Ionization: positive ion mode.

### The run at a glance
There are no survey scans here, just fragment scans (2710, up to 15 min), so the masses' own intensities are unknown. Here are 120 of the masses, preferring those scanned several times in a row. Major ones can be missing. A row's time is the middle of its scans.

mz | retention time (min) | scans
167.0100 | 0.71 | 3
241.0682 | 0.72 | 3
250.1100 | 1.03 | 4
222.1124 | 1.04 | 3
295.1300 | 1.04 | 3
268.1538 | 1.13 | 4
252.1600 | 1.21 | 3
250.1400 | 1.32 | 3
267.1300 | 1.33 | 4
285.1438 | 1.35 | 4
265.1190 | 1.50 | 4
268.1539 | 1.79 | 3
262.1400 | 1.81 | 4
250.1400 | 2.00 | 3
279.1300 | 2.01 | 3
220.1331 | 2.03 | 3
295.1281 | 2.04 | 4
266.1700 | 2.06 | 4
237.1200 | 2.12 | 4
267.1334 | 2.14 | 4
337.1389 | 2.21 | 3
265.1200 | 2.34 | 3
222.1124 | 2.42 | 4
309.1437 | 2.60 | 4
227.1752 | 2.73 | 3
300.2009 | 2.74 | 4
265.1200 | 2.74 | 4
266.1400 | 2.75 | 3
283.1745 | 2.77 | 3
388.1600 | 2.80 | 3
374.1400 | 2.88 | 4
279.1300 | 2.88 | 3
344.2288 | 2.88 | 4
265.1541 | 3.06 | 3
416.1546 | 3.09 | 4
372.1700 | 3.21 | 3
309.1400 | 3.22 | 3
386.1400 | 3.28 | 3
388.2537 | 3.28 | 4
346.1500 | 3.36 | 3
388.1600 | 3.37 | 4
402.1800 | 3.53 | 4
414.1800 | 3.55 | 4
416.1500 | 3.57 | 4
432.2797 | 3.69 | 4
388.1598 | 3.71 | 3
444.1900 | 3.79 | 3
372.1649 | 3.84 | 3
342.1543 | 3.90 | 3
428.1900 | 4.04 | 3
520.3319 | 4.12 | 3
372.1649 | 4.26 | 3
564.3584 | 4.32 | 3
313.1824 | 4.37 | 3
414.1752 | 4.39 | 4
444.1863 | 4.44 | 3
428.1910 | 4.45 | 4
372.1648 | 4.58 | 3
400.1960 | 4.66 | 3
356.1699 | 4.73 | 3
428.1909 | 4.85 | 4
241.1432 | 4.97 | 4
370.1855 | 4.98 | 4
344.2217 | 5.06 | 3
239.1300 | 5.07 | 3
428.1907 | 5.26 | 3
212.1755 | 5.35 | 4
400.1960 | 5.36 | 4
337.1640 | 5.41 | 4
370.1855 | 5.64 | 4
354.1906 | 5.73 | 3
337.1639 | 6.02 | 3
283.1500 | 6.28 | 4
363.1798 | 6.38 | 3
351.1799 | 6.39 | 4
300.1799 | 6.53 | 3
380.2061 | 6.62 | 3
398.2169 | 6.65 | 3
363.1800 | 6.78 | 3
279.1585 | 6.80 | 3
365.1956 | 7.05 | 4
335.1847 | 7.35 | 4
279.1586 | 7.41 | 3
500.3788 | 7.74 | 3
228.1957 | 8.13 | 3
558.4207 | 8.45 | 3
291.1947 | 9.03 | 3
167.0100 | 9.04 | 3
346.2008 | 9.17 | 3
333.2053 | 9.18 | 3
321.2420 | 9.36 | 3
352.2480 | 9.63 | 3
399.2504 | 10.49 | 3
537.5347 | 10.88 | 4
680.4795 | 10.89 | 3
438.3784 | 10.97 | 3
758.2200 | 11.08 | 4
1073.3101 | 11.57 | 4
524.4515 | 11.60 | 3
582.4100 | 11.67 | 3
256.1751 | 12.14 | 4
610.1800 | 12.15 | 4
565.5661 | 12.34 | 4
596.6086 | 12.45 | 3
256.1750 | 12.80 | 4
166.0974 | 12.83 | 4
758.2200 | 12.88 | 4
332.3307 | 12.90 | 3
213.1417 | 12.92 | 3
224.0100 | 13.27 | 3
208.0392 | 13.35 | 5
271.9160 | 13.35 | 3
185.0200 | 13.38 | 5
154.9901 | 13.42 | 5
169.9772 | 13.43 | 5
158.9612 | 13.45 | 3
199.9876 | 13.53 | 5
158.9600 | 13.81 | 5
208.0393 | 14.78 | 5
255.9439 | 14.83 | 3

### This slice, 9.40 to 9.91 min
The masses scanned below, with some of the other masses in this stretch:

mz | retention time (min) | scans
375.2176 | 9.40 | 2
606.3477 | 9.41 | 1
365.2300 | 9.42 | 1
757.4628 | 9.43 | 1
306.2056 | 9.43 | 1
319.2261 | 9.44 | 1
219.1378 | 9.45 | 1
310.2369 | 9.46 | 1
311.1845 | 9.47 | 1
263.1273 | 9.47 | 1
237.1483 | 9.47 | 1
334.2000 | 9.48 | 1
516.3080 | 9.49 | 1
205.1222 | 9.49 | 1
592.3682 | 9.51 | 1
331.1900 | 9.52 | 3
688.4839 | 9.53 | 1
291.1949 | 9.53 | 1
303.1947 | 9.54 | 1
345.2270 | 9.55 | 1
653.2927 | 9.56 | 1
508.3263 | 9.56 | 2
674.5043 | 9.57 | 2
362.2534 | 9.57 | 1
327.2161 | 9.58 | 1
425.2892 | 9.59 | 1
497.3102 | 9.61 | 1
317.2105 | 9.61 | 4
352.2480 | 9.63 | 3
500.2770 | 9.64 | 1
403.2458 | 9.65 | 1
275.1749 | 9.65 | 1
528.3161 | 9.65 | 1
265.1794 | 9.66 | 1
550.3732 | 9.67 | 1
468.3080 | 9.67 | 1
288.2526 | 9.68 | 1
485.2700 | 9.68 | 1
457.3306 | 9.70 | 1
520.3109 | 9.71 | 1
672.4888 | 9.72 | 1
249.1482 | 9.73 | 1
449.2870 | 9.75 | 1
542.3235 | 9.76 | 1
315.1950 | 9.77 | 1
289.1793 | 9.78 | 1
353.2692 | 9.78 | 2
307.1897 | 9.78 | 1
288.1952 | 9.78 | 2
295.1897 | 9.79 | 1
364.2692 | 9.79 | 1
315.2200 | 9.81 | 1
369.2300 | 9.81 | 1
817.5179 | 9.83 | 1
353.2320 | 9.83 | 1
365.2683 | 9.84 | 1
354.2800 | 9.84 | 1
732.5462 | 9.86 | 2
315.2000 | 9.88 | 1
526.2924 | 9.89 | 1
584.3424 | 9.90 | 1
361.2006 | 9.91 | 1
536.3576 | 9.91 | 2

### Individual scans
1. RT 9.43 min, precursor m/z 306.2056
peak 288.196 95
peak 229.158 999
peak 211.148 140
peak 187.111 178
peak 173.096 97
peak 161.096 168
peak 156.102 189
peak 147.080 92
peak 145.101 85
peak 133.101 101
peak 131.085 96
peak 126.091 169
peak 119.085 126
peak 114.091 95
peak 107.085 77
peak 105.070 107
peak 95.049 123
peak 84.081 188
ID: Composition C18H28NO3+; not identified further.
Assigned peaks: 84.081: C5H10N+; 95.049: C6H7O+; 105.070: C8H9+; 107.085: C8H11+; 114.091: C6H12NO+; 119.085: C9H11+; 126.091: C7H12NO+; 131.085: C10H11+; 147.080: C10H11O+; 156.102: C8H14NO2+; 161.096: C11H13O+; 173.096: C12H13O+; 187.111: C13H15O+; 211.148: C16H19+; 229.158: C16H21O+ (loss of C2H7NO2); 288.196: C18H26NO2+ (loss of H2O)

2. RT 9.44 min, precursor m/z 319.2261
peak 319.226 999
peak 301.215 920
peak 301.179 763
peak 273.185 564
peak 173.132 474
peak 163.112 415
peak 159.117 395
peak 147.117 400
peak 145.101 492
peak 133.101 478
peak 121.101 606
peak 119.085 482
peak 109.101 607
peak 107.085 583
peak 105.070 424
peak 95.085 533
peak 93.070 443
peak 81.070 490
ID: Composition C20H31O3+; not identified further.
Assigned peaks: 81.070: C6H9+; 93.070: C7H9+; 95.085: C7H11+; 105.070: C8H9+; 107.085: C8H11+; 109.101: C8H13+; 119.085: C9H11+; 147.117: C11H15+; 163.112: C11H15O+; 173.132: C13H17+; 273.185: C18H25O2+ (loss of C2H6O); 301.215: C20H29O2+ (loss of H2O); 319.226: C20H31O3+ precursor

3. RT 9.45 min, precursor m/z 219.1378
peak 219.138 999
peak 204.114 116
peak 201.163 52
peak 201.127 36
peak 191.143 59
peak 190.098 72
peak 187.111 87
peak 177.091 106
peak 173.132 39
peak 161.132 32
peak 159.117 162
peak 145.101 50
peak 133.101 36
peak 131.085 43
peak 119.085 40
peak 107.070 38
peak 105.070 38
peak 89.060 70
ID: Composition C14H19O2+; not identified further.
Assigned peaks: 105.070: C8H9+; 119.085: C9H11+; 131.085: C10H11+ (loss of C4H8O2); 161.132: C12H17+ (loss of C2H2O2); 173.132: C13H17+ (loss of CH2O2); 177.091: C11H13O2+ (loss of C3H6); 187.111: C13H15O+ (loss of CH4O); 190.098: C12H14O2+•; 191.143: C13H19O+ (loss of CO); 201.127: C14H17O+ (loss of H2O); 204.114: C13H16O2+•; 219.138: C14H19O2+ precursor

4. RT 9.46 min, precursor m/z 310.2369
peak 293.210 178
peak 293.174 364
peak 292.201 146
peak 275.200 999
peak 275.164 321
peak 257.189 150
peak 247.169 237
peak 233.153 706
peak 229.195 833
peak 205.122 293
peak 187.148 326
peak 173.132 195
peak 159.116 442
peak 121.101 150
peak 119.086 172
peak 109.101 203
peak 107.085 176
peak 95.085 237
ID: Ion C18H32NO3+, likely [M+NH4]+ of C18H28O3; structure open.
Assigned peaks: 95.085: C7H11+; 107.085: C8H11+; 109.101: C8H13+; 119.086: C9H11+; 229.195: C17H25+; 233.153: C15H21O2+; 247.169: C16H23O2+; 257.189: C18H25O+ (loss of 2 H2O + NH3); 275.200: C18H27O2+ (loss of H2O + NH3); 293.210: C18H29O3+ (loss of NH3)

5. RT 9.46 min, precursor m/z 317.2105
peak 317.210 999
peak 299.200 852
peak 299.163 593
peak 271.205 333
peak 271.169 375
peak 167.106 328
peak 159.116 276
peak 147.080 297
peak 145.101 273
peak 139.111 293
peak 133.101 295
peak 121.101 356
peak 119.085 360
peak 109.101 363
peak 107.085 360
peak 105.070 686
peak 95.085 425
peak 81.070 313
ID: Composition C20H29O3+; not identified further.
Assigned peaks: 81.070: C6H9+; 95.085: C7H11+; 105.070: C8H9+; 107.085: C8H11+; 109.101: C8H13+; 119.085: C9H11+; 139.111: C9H15O+; 147.080: C10H11O+; 167.106: C10H15O2+; 271.169: C18H23O2+ (loss of C2H6O); 271.205: C19H27O+ (loss of CH2O2); 299.200: C20H27O2+ (loss of H2O); 317.210: C20H29O3+ precursor

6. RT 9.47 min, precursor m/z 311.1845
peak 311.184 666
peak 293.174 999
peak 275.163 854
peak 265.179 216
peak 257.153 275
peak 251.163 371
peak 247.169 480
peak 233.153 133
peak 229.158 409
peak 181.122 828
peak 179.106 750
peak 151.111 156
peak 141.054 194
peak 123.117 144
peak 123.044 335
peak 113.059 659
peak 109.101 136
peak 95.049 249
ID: Composition C17H27O5+; not identified further.
Assigned peaks: 95.049: C6H7O+; 109.101: C8H13+; 113.059: C6H9O2+; 123.044: C7H7O2+; 123.117: C9H15+; 141.054: C7H9O3+; 151.111: C10H15O+; 179.106: C11H15O2+; 181.122: C11H17O2+; 229.158: C16H21O+; 233.153: C15H21O2+ (loss of C2H6O3); 247.169: C16H23O2+ (loss of CH2O2 + H2O); 251.163: C15H23O3+ (loss of C2H4O2); 257.153: C17H21O2+ (loss of 3 H2O); 265.179: C16H25O3+ (loss of CH2O2); 275.163: C17H23O3+ (loss of 2 H2O); 293.174: C17H25O4+ (loss of H2O); 311.184: C17H27O5+ precursor

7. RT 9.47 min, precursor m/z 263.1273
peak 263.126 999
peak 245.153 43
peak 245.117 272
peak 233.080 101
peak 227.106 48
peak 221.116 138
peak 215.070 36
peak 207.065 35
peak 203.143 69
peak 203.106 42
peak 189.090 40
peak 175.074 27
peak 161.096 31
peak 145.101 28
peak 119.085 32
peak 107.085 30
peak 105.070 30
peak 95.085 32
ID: Ion C15H19O4+, likely [M+H]+ of C15H18O4; structure open.
Assigned peaks: 95.085: C7H11+; 105.070: C8H9+; 107.085: C8H11+; 119.085: C9H11+; 161.096: C11H13O+; 175.074: C11H11O2+ (loss of C4H8O2); 189.090: C12H13O2+ (loss of C3H6O2); 203.106: C13H15O2+ (loss of C2H4O2); 207.065: C11H11O4+ (loss of C4H8); 215.070: C13H11O3+; 221.116: C13H17O3+ (loss of C2H2O); 227.106: C15H15O2+ (loss of 2 H2O); 233.080: C13H13O4+ (loss of C2H6); 245.117: C15H17O3+ (loss of H2O); 263.126: C15H19O4+ precursor
Structure candidates for C15H18O4 [M+H]+, most likely first: COc1cc2c(c(OC)c1C(C)=O)C=CC(C)(C)O2 19%; COc1cc(OC)c(C(C)=O)c2c1C=CC(C)(C)O2 6%; 1-(5-hydroxy-7-methoxy-2,2,8-trimethylchromen-6-yl)ethanone, COc1c(C)c2c(c(O)c1C(C)=O)C=CC(C)(C)O2 5%; none of these 70%

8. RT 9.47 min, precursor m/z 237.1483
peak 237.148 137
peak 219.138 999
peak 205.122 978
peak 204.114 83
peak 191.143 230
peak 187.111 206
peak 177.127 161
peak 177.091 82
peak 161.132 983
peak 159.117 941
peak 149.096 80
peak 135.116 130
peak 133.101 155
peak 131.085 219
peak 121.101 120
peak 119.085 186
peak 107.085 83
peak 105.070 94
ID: Ion C14H21O3+, likely [M+H]+ of C14H20O3; structure open.
Assigned peaks: 105.070: C8H9+; 107.085: C8H11+; 119.085: C9H11+; 131.085: C10H11+; 135.116: C10H15+; 149.096: C10H13O+ (loss of C4H8O2); 161.132: C12H17+ (loss of C2H4O3); 177.091: C11H13O2+ (loss of C3H8O); 177.127: C12H17O+ (loss of C2H4O2); 187.111: C13H15O+; 191.143: C13H19O+ (loss of CH2O2); 205.122: C13H17O2+ (loss of CH4O); 219.138: C14H19O2+ (loss of H2O); 237.148: C14H21O3+ precursor

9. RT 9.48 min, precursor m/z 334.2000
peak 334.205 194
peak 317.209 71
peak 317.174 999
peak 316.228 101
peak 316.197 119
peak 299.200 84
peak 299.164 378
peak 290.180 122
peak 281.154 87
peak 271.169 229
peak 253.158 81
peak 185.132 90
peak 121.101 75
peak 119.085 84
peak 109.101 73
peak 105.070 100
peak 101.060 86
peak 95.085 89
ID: Ion C19H28NO4+, likely [M+NH4]+ of C19H24O4; structure open.
Assigned peaks: 95.085: C7H11+; 101.060: C5H9O2+; 105.070: C8H9+; 109.101: C8H13+; 119.085: C9H11+; 185.132: C14H17+; 253.158: C18H21O+; 271.169: C18H23O2+ (loss of CH5NO2); 281.154: C19H21O2+ (loss of 2 H2O + NH3); 299.164: C19H23O3+ (loss of H2O + NH3); 317.174: C19H25O4+ (loss of NH3)

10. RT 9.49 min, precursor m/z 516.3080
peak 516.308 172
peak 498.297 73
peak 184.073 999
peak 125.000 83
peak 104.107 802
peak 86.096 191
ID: LPC 18:4, C26H46NO7P, [M+H]+; lysophosphatidylcholine by its class-specific fragments.
Assigned peaks: 86.096: C5H12N+; 104.107: C5H14NO+; 125.000: C2H6O4P+; 184.073: C5H15NO4P+; 498.297: C26H45NO6P+ (loss of H2O); 516.308: C26H47NO7P+ precursor

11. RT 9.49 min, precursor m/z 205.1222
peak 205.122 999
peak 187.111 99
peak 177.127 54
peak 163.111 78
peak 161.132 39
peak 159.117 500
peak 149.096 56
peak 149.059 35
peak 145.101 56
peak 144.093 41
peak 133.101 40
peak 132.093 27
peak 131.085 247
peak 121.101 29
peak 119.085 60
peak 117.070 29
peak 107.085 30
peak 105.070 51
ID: Composition C13H17O2+; not identified further.
Assigned peaks: 105.070: C8H9+; 107.085: C8H11+ (loss of C5H6O2); 117.070: C9H9+ (loss of C4H8O2); 119.085: C9H11+ (loss of C4H6O2); 131.085: C10H11+ (loss of C3H6O2); 149.059: C9H9O2+ (loss of C4H8); 149.096: C10H13O+ (loss of C3H4O); 161.132: C12H17+ (loss of CO2); 163.111: C11H15O+ (loss of C2H2O); 177.127: C12H17O+ (loss of CO); 187.111: C13H15O+ (loss of H2O); 205.122: C13H17O2+ precursor

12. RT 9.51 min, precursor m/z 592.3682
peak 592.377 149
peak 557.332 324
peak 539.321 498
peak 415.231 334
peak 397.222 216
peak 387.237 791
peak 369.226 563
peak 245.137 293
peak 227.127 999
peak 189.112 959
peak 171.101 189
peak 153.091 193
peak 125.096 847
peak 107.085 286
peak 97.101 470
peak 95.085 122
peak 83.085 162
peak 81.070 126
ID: Ion C29H54NO11+, likely [M+NH4]+ of C29H50O11; structure open.
Assigned peaks: 81.070: C6H9+; 83.085: C6H11+; 95.085: C7H11+; 97.101: C7H13+; 107.085: C8H11+; 125.096: C8H13O+; 153.091: C9H13O2+; 171.101: C9H15O3+; 189.112: C9H17O4+; 227.127: C12H19O4+; 245.137: C12H21O5+; 369.226: C20H33O6+; 387.237: C20H35O7+; 415.231: C21H35O8+; 539.321: C29H47O9+ (loss of 2 H2O + NH3); 557.332: C29H49O10+ (loss of H2O + NH3)

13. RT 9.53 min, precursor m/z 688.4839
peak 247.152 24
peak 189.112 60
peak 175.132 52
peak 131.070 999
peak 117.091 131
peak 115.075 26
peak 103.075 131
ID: Ion C33H70NO13+, likely [M+NH4]+ of C33H66O13; structure open.
Assigned peaks: 103.075: C5H11O2+; 117.091: C6H13O2+; 131.070: C6H11O3+; 175.132: C9H19O3+; 189.112: C9H17O4+
Structure candidates for C33H66O13 [M+NH4]+, most likely first: CC(O)COC(C)COC(C)COC(C)COC(C)COC(C)COC(C)COC(C)COC(C)COC(C)COC(C)C(=O)O (in silico) 12%; CC(O)COC(C)COC(C)COC(C)COC(C)COC(C)COC(C)COC(C)COC(C)COC(C)COCCC(=O)O 6%; none of these 82%

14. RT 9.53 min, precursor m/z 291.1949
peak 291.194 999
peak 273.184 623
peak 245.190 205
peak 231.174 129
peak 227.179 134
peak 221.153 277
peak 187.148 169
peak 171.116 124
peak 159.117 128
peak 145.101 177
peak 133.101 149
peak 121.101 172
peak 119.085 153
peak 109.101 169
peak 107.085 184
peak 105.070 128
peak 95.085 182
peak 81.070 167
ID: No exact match. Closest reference: parthenolide, C=C1C(=O)OC2C1CCC(C)=CCCC1(C)OC21 ([M+H]+ 249.1485), shifted by +42.0470 (+C3H6). Likely C18H26O3, observed as [M+H]+. The formula is firmer than the structure.
Assigned peaks: 81.070: C6H9+; 95.085: C7H11+; 105.070: C8H9+; 107.085: C8H11+; 109.101: C8H13+; 119.085: C9H11+; 171.116: C13H15+; 187.148: C14H19+; 227.179: C17H23+ (loss of CH2O2 + H2O); 231.174: C16H23O+ (loss of C2H4O2); 245.190: C17H25O+ (loss of CH2O2); 273.184: C18H25O2+ (loss of H2O); 291.194: C18H27O3+ precursor

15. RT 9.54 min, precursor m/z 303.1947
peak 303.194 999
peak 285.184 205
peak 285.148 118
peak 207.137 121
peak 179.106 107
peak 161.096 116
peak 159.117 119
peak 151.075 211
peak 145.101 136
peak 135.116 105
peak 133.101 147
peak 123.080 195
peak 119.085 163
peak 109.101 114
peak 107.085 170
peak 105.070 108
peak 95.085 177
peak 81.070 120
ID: Composition C19H27O3+; not identified further.
Assigned peaks: 81.070: C6H9+; 95.085: C7H11+; 105.070: C8H9+; 107.085: C8H11+; 109.101: C8H13+; 119.085: C9H11+; 123.080: C8H11O+; 135.116: C10H15+; 151.075: C9H11O2+; 161.096: C11H13O+; 179.106: C11H15O2+; 207.137: C13H19O2+ (loss of C6H8O); 285.184: C19H25O2+ (loss of H2O); 303.194: C19H27O3+ precursor

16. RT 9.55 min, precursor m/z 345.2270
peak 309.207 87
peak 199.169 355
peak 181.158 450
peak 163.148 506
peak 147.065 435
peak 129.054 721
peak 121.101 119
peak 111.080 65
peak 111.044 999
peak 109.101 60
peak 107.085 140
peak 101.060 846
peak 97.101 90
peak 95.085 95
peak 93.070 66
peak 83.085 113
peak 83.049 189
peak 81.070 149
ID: Ion C18H33O6+, likely [M+H]+ of C18H32O6; structure open.
Assigned peaks: 81.070: C6H9+; 83.049: C5H7O+; 83.085: C6H11+; 93.070: C7H9+; 95.085: C7H11+; 97.101: C7H13+; 101.060: C5H9O2+; 107.085: C8H11+; 109.101: C8H13+; 111.044: C6H7O2+; 111.080: C7H11O+; 129.054: C6H9O3+; 147.065: C6H11O4+; 163.148: C12H19+; 181.158: C12H21O+; 199.169: C12H23O2+
Structure candidates for C18H32O6 [M+H]+, most likely first: O=C(O)CCCCCCCCCCCOC(=O)CCCCC(=O)O (in silico) 12%; none of these 88%

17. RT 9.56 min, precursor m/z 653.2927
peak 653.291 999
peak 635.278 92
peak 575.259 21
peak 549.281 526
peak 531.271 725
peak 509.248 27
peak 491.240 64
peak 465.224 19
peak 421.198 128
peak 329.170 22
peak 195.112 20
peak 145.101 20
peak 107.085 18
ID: Ion C34H46NaO11+, likely [M+Na]+ of C34H46O11; structure open.
Assigned peaks: 421.198: C24H30NaO5+; 491.240: C28H36NaO6+; 531.271: C31H40NaO6+; 549.281: C31H42NaO7+; 653.291: C34H46NaO11+ precursor

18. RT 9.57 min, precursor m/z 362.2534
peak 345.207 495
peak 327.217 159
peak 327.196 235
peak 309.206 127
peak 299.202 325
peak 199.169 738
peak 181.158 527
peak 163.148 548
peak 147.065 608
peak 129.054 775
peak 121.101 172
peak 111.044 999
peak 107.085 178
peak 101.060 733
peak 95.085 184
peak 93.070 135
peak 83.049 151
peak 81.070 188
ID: Elutes with scan 16, and the two masses fit one molecule, C18H32O6, as [M+H]+ there and [M+NH4]+ here. So this ion is probably C18H36NO6+.
Assigned peaks: 81.070: C6H9+; 83.049: C5H7O+; 93.070: C7H9+; 95.085: C7H11+; 101.060: C5H9O2+; 107.085: C8H11+; 111.044: C6H7O2+; 129.054: C6H9O3+; 147.065: C6H11O4+; 163.148: C12H19+; 181.158: C12H21O+; 199.169: C12H23O2+; 309.206: C18H29O4+ (loss of 2 H2O + NH3); 327.217: C18H31O5+ (loss of H2O + NH3)
Structure candidates for C18H32O6 [M+NH4]+, most likely first: O=C(O)CCCCCCCCCCCOC(=O)CCCCC(=O)O (in silico) 12%; none of these 88%

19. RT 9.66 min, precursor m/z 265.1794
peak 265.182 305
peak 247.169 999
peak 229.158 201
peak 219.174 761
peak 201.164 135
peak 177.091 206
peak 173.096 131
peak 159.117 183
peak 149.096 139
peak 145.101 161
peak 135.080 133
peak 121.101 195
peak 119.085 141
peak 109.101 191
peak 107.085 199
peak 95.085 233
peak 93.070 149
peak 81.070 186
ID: Ion C16H25O3+, likely [M+H]+ of C16H24O3; structure open.
Assigned peaks: 81.070: C6H9+; 93.070: C7H9+; 95.085: C7H11+; 107.085: C8H11+; 109.101: C8H13+; 119.085: C9H11+; 135.080: C9H11O+; 149.096: C10H13O+; 177.091: C11H13O2+ (loss of C5H12O); 201.164: C15H21+ (loss of CH2O2 + H2O); 219.174: C15H23O+ (loss of CH2O2); 229.158: C16H21O+ (loss of 2 H2O); 247.169: C16H23O2+ (loss of H2O); 265.182: C16H25O3+ precursor

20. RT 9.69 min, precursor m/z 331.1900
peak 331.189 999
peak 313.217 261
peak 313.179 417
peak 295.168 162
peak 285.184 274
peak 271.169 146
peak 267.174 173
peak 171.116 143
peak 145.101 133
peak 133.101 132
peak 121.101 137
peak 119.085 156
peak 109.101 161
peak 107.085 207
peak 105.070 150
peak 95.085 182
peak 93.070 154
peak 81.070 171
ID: Composition C20H27O4+; not identified further.
Assigned peaks: 81.070: C6H9+; 93.070: C7H9+; 95.085: C7H11+; 105.070: C8H9+; 107.085: C8H11+; 109.101: C8H13+; 119.085: C9H11+; 171.116: C13H15+; 267.174: C19H23O+ (loss of CH2O2 + H2O); 271.169: C18H23O2+ (loss of C2H4O2); 285.184: C19H25O2+ (loss of CH2O2); 295.168: C20H23O2+ (loss of 2 H2O); 313.179: C20H25O3+ (loss of H2O); 331.189: C20H27O4+ precursor

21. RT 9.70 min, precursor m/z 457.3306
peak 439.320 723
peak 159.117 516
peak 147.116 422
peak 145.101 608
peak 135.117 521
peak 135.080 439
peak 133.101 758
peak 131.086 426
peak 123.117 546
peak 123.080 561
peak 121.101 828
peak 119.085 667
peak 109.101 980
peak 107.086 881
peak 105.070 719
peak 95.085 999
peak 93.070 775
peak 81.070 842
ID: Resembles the [M+H]+ spectrum of terpestacin (CC1=CCC2(C)C(=O)C(=O)C(=C(C)CO)C2CCC(C)C(O)CCC(C)=CCC1, m/z 403.2843); the precursor differs by +C4H6. Likely C29H44O4, observed as [M+H]+. The scaffold is a hypothesis.
Assigned peaks: 81.070: C6H9+; 93.070: C7H9+; 95.085: C7H11+; 105.070: C8H9+; 107.086: C8H11+; 109.101: C8H13+; 119.085: C9H11+; 123.080: C8H11O+; 123.117: C9H15+; 131.086: C10H11+; 135.080: C9H11O+; 135.117: C10H15+; 147.116: C11H15+; 439.320: C29H43O3+ (loss of H2O)

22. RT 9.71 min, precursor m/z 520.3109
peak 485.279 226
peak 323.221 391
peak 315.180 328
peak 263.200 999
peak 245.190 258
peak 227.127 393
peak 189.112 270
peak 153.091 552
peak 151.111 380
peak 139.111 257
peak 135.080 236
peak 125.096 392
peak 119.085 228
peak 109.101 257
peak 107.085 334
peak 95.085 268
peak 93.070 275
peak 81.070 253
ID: Ion C25H46NO10+, likely [M+NH4]+ of C25H42O10; structure open.
Assigned peaks: 81.070: C6H9+; 93.070: C7H9+; 95.085: C7H11+; 107.085: C8H11+; 109.101: C8H13+; 119.085: C9H11+; 125.096: C8H13O+; 135.080: C9H11O+; 139.111: C9H15O+; 151.111: C10H15O+; 153.091: C9H13O2+; 189.112: C9H17O4+; 227.127: C12H19O4+; 245.190: C17H25O+; 263.200: C17H27O2+; 315.180: C16H27O6+; 323.221: C19H31O4+

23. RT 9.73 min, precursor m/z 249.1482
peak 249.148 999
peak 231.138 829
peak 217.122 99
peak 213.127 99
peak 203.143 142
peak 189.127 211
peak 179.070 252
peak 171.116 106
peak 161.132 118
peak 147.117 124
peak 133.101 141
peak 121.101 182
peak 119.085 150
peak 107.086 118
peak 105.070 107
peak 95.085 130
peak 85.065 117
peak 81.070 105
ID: Composition C15H21O3+; not identified further.
Assigned peaks: 81.070: C6H9+; 85.065: C5H9O+; 95.085: C7H11+; 105.070: C8H9+; 107.086: C8H11+; 119.085: C9H11+; 147.117: C11H15+; 161.132: C12H17+ (loss of C3H4O3); 171.116: C13H15+ (loss of C2H6O3); 179.070: C10H11O3+ (loss of C5H10); 189.127: C13H17O+ (loss of C2H4O2); 203.143: C14H19O+ (loss of CH2O2); 213.127: C15H17O+ (loss of 2 H2O); 217.122: C14H17O2+ (loss of CH4O); 231.138: C15H19O2+ (loss of H2O); 249.148: C15H21O3+ precursor

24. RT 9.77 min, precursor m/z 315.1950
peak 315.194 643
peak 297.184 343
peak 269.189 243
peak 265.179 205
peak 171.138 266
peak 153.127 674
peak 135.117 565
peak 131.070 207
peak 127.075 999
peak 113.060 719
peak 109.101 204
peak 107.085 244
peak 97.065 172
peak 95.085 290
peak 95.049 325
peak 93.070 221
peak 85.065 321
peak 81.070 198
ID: Composition C20H27O3+; not identified further.
Assigned peaks: 81.070: C6H9+; 85.065: C5H9O+; 93.070: C7H9+; 95.049: C6H7O+; 95.085: C7H11+; 97.065: C6H9O+; 107.085: C8H11+; 109.101: C8H13+; 113.060: C6H9O2+; 127.075: C7H11O2+; 131.070: C6H11O3+; 135.117: C10H15+; 153.127: C10H17O+; 171.138: C10H19O2+; 265.179: C16H25O3+ (loss of C4H2); 269.189: C19H25O+ (loss of CH2O2); 297.184: C20H25O2+ (loss of H2O); 315.194: C20H27O3+ precursor

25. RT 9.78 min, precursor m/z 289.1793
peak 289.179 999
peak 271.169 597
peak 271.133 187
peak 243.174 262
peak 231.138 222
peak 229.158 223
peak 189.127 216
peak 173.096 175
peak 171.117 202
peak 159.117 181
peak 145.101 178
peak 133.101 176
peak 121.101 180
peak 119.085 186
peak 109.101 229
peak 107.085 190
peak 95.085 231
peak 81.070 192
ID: Composition C18H25O3+; not identified further.
Assigned peaks: 81.070: C6H9+; 95.085: C7H11+; 107.085: C8H11+; 109.101: C8H13+; 119.085: C9H11+; 171.117: C13H15+; 173.096: C12H13O+; 189.127: C13H17O+; 229.158: C16H21O+ (loss of C2H4O2); 231.138: C15H19O2+ (loss of C3H6O); 243.174: C17H23O+ (loss of CH2O2); 271.169: C18H23O2+ (loss of H2O); 289.179: C18H25O3+ precursor

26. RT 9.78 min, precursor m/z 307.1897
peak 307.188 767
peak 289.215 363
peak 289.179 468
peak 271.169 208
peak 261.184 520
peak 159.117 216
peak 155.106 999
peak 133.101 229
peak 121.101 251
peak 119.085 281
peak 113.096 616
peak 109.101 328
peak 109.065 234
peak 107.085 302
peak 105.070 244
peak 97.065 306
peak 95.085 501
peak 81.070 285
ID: Composition C18H27O4+; not identified further.
Assigned peaks: 81.070: C6H9+; 95.085: C7H11+; 97.065: C6H9O+; 105.070: C8H9+; 107.085: C8H11+; 109.065: C7H9O+; 109.101: C8H13+; 113.096: C7H13O+; 119.085: C9H11+; 155.106: C9H15O2+; 261.184: C17H25O2+ (loss of CH2O2); 271.169: C18H23O2+ (loss of 2 H2O); 289.179: C18H25O3+ (loss of H2O); 307.188: C18H27O4+ precursor

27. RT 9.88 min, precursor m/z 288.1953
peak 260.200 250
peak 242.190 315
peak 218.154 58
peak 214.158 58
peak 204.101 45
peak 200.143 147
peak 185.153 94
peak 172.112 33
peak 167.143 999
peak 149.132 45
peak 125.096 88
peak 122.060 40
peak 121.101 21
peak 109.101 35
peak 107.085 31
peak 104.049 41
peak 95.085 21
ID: Composition C18H26NO2+; not identified further.
Assigned peaks: 104.049: C7H6N+; 122.060: C7H8NO+; 125.096: C8H13O+; 149.132: C11H17+; 167.143: C11H19O+; 185.153: C11H21O2+; 200.143: C14H18N+ (loss of C4H8O2); 204.101: C12H14NO2+ (loss of C6H12); 214.158: C15H20N+ (loss of C3H6O2); 218.154: C14H20NO+ (loss of C4H6O); 242.190: C17H24N+ (loss of CH2O2); 260.200: C17H26NO+ (loss of CO)

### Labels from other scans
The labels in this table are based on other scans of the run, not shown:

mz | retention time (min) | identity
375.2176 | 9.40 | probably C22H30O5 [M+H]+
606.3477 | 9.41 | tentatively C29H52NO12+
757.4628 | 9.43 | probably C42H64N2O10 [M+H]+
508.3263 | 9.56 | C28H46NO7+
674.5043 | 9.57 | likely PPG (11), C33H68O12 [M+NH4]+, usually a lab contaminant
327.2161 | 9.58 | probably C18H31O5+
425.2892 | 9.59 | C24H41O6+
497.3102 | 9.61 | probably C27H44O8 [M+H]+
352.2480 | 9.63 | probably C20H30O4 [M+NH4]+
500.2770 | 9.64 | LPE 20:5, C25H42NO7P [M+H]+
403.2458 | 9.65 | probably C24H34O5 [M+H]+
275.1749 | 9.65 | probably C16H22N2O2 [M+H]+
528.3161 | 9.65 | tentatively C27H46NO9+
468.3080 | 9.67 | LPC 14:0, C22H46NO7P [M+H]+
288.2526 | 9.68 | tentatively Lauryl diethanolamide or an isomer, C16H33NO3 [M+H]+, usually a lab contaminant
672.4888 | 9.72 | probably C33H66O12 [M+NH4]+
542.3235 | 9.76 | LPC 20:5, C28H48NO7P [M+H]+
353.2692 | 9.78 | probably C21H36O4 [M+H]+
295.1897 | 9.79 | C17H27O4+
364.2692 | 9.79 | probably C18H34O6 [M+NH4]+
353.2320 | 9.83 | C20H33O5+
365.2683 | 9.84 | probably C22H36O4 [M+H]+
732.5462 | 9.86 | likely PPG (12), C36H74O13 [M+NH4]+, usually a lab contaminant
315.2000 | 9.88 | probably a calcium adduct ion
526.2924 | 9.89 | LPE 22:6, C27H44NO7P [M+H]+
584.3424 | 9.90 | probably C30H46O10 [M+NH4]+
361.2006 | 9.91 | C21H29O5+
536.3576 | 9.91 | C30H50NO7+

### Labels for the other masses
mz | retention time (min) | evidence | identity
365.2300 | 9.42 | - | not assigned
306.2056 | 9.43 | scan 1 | C18H28NO3+
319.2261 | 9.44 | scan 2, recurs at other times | C20H31O3+ (perhaps background, or a peak's tail)
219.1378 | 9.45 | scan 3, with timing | probably [M+H-H2O]+ of the molecule that gives 237.1483 (C14H20O3)
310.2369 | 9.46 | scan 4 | probably C18H28O3 [M+NH4]+
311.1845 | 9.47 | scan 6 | C17H27O5+
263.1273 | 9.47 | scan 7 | probably C15H18O4 [M+H]+
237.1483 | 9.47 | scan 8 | probably C14H20O3 [M+H]+
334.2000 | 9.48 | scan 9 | probably C19H24O4 [M+NH4]+
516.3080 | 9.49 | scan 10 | LPC 18:4, C26H46NO7P [M+H]+
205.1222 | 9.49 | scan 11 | C13H17O2+
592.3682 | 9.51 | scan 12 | probably C29H50O11 [M+NH4]+
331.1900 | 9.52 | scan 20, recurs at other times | C20H27O4+ (perhaps background, or a peak's tail)
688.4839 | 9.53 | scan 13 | probably C33H66O13 [M+NH4]+
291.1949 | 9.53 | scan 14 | probably C18H26O3 [M+H]+
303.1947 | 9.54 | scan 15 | C19H27O3+
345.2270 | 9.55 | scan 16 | probably C18H32O6 [M+H]+
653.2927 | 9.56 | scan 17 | probably C34H46O11 [M+Na]+
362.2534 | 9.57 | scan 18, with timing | probably [M+NH4]+ of the molecule that gives 345.2270 (C18H32O6)
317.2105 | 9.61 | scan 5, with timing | probably [M+H-H2O]+ of the molecule that gives 352.2480 (C20H30O4)
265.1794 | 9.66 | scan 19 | probably C16H24O3 [M+H]+
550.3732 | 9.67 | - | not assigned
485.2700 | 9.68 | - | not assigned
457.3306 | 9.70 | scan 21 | probably C29H44O4 [M+H]+
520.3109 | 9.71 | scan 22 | probably C25H42O10 [M+NH4]+
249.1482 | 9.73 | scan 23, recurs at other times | C15H21O3+ (perhaps background, or a peak's tail)
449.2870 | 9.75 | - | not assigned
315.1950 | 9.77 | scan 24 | C20H27O3+
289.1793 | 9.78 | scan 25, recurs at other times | C18H25O3+ (perhaps background, or a peak's tail)
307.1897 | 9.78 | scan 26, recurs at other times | C18H27O4+ (perhaps background, or a peak's tail)
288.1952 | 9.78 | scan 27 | C18H26NO2+
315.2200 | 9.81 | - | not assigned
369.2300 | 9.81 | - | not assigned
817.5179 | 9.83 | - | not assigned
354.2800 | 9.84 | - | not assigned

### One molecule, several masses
- At 9.47 min, 2 masses probably come from one molecule, C14H20O3: 237.1483 [M+H]+ and 219.1378 [M+H-H2O]+.
- At 9.55 min, 2 masses probably come from one molecule, C18H32O6: 345.2270 [M+H]+ and 362.2534 [M+NH4]+.
- At 9.63 min, 2 masses probably come from one molecule, C20H30O4: 352.2480 [M+NH4]+ and 317.2105 [M+H-H2O]+.